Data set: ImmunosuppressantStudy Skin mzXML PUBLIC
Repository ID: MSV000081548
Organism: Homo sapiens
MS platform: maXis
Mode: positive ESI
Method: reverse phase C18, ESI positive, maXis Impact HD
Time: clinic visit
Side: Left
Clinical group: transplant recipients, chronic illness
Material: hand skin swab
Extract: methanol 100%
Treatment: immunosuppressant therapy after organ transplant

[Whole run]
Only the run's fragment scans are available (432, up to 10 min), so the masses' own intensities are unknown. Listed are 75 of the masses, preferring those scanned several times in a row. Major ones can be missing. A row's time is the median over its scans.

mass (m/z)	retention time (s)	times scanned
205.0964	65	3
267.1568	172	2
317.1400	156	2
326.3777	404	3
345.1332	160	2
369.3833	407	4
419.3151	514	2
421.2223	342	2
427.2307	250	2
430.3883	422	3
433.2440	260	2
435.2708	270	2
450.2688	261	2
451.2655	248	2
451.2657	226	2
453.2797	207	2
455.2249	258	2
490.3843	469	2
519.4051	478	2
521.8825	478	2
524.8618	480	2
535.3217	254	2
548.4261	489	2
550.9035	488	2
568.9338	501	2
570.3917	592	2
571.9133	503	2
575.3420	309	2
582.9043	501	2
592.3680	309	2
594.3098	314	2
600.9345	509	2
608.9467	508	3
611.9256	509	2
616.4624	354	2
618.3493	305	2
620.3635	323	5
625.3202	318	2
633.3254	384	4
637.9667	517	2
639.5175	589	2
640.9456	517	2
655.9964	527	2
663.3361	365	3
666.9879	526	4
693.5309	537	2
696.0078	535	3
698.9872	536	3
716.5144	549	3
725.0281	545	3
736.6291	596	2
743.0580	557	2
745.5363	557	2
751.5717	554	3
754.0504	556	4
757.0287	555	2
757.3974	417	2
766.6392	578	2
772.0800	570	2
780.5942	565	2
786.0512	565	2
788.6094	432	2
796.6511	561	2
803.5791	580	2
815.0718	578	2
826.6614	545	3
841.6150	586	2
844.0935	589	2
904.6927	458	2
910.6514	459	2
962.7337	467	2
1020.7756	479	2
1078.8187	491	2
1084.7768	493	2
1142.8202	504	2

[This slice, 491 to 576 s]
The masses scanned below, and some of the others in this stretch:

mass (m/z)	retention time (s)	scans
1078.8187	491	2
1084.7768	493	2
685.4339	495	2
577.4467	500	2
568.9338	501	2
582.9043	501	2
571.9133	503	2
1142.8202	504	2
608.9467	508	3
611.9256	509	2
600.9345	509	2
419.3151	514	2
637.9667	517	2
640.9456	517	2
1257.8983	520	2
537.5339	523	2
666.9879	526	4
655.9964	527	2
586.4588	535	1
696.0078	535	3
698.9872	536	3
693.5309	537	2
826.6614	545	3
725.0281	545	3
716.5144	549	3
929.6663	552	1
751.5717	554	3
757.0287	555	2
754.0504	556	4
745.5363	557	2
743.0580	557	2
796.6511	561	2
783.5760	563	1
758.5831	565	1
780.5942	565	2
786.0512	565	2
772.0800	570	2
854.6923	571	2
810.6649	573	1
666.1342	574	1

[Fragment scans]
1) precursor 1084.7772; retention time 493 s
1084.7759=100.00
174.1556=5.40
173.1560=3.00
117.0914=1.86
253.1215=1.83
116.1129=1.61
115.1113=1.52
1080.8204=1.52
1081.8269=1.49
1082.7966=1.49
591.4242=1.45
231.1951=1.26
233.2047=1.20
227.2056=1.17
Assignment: Small ions: 117.0914 C6H13O2+. No confident formula. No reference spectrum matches.

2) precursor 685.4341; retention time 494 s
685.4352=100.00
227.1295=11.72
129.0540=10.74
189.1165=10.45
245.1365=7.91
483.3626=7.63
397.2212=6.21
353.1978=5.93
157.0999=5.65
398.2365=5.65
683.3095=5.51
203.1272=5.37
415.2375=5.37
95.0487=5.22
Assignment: Ion formula probably C42H63NaO4P+. This ion alone may not settle the call.

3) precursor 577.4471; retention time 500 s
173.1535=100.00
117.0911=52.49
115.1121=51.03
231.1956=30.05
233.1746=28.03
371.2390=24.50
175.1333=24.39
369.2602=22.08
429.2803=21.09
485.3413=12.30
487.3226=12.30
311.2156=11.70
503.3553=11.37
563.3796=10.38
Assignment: Ion formula probably C35H61O6+. A better scan would help confirm this. Confidence 0.83.
Annotated peaks:
- 115.1121 = C7H15O+
- 117.0911 = C6H13O2+
- 173.1535 = C10H21O2+
- 175.1333 = C9H19O3+
- 231.1956 = C13H27O3+
- 233.1746 = C12H25O4+

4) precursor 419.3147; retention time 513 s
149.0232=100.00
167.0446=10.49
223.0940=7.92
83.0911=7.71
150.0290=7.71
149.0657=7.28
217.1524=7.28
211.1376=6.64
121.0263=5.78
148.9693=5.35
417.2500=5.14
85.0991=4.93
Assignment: Ion C26H43O4+, likely [M+H]+ of C26H42O4; structure open. Confidence 0.81. Likely class: Benzene and substituted derivatives.
Annotated peaks:
- 149.0232 = C8H5O3+

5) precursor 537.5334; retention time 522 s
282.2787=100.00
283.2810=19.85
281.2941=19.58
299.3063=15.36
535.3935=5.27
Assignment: [M+H]+ of C34H68N2O2; a weak lead is N-[2-(hexadecanoylamino)ethyl]hexadecanamide, CCCCCCCCCCCCCCCC(=O)NCCNC(=O)CCCCCCCCCCCCCCC or something close to it. Confidence 0.68.
Annotated peaks:
- 281.2941 = C18H37N2+
- 282.2787 = C18H36NO+
- 299.3063 = C18H39N2O+

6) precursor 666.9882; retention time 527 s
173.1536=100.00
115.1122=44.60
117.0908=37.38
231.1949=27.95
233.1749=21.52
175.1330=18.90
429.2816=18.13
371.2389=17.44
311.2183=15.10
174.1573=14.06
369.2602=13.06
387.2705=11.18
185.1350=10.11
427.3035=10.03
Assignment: Small ions: 115.1122 C7H15O+. No confident formula. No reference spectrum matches.

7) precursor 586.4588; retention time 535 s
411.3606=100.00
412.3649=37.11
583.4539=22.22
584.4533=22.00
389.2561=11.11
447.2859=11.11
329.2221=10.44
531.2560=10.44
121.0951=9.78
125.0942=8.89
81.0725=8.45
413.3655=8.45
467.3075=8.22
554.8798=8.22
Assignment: No confident formula. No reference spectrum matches.

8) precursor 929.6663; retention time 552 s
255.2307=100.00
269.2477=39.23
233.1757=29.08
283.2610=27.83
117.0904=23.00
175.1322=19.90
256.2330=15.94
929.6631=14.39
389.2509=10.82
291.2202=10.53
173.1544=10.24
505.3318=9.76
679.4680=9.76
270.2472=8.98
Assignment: Small ions: 173.1544 C10H21O2+. No confident formula. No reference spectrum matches.

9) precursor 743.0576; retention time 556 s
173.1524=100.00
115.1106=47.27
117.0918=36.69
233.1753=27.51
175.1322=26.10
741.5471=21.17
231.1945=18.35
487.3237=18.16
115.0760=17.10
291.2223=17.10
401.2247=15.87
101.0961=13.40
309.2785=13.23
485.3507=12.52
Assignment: Small ions: 117.0918 C6H13O2+, 115.0760 C6H11O2+. No confident formula. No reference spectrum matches.

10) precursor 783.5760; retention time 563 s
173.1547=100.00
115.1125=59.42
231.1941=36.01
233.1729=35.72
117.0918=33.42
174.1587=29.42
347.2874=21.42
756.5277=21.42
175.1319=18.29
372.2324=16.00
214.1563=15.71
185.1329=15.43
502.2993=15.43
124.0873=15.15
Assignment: Small ions: 173.1547 C10H21O2+, 117.0918 C6H13O2+, 115.1125 C7H15O+. No confident formula. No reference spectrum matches.

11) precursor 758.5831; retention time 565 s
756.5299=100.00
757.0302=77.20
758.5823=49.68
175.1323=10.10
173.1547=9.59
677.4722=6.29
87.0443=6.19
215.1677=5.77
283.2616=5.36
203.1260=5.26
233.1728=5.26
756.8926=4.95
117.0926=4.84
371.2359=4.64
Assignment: Small ions: 173.1547 C10H21O2+, 87.0443 C4H7O2+. No confident formula. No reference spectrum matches.

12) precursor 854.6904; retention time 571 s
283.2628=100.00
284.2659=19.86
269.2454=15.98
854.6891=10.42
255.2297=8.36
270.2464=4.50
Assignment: Ion C46H96NO12+, likely [M+NH4]+ of C46H92O12; structure open. Confidence 0.83. Likely class: Fatty Acyls. A better scan would help confirm this.
Annotated peaks:
- 283.2628 = C18H35O2+
- 854.6891 = C46H96NO12+ (precursor)
Candidates for C46H92O12 [M+NH4]+, with the chance of each:
- CCCCCCCCCCCCCC(=O)OCCOCCOCCOCCOCCOCCOCCOCCOCCOCCOCCCCCCCCCCCC (in silico): 0.12
- CCCCCCCCCCCCCCOCCOCCOCCOCCOCCOCCOCCOCCOCCOCCOC(=O)CCCCCCCCCCC (in silico): 0.05
- other: 0.83

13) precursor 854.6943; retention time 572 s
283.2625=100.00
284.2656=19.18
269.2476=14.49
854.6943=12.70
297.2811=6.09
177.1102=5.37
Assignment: Ion C46H96NO12+, likely [M+NH4]+ of C46H92O12; structure open. A better scan would help confirm this. Confidence 0.83.
Annotated peaks:
- 269.2476 = C17H33O2+
- 283.2625 = C18H35O2+
- 854.6943 = C46H96NO12+ (precursor)
Candidates for C46H92O12 [M+NH4]+, with the chance of each:
- CCCCCCCCCCCCCC(=O)OCCOCCOCCOCCOCCOCCOCCOCCOCCOCCOCCCCCCCCCCCC (in silico): 0.12
- CCCCCCCCCCCCCCOCCOCCOCCOCCOCCOCCOCCOCCOCCOCCOC(=O)CCCCCCCCCCC (in silico): 0.05
- other: 0.83

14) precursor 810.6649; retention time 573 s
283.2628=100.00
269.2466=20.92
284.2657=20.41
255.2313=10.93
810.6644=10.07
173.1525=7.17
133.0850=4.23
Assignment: Ion C44H92NO11+, likely [M+NH4]+ of C44H88O11; structure open. A better scan would help confirm this. Confidence 0.77.
Annotated peaks:
- 255.2313 = C16H31O2+
- 269.2466 = C17H33O2+
- 283.2628 = C18H35O2+
- 810.6644 = C44H92NO11+ (precursor)
Candidates for C44H88O11 [M+NH4]+, with the chance of each:
- CCCCCCCCCCCCCC(=O)OCCOCCOCCOCCOCCOCCOCCOCCOCCOCCCCCCCCCCCC (in silico): 0.10
- CCCCCCCCCCCCCCOCCOCCOCCOCCOCCOCCOCCOCCOCCOC(=O)CCCCCCCCCCC (in silico): 0.05
- other: 0.85

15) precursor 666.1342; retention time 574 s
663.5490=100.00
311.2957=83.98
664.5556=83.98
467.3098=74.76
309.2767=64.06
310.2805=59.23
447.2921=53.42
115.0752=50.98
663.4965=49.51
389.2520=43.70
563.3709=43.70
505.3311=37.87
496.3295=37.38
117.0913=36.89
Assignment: Small ions: 117.0913 C6H13O2+. No confident formula. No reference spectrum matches.

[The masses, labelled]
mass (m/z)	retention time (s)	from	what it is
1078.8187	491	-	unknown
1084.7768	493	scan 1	unknown
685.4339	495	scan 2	tentatively C42H63NaO4P+
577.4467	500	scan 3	tentatively C35H61O6+
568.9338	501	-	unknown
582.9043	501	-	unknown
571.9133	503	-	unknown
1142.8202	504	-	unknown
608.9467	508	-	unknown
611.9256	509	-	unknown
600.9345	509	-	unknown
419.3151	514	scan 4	probably C26H42O4 [M+H]+
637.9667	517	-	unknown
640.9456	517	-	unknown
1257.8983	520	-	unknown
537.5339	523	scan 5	tentatively N-[2-(hexadecanoylamino)ethyl]hexadecanamide or an isomer, C34H68N2O2 [M+H]+, usually a lab contaminant
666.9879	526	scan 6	unknown
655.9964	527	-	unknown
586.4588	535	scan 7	unknown
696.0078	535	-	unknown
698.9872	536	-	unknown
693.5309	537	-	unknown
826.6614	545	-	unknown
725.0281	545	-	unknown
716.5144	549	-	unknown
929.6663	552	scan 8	unknown
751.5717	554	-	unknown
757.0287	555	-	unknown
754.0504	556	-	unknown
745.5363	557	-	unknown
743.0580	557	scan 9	unknown
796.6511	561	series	probably an ethoxylated polymer, one of a series with steps of C2H4O
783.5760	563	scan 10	unknown
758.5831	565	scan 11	unknown
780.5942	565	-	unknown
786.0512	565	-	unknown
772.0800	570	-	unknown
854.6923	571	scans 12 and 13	probably C46H92O12 [M+NH4]+, in a PEG-type series, so probably a contaminant
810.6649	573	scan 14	probably C44H88O11 [M+NH4]+, in a PEG-type series, so probably a contaminant
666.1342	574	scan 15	unknown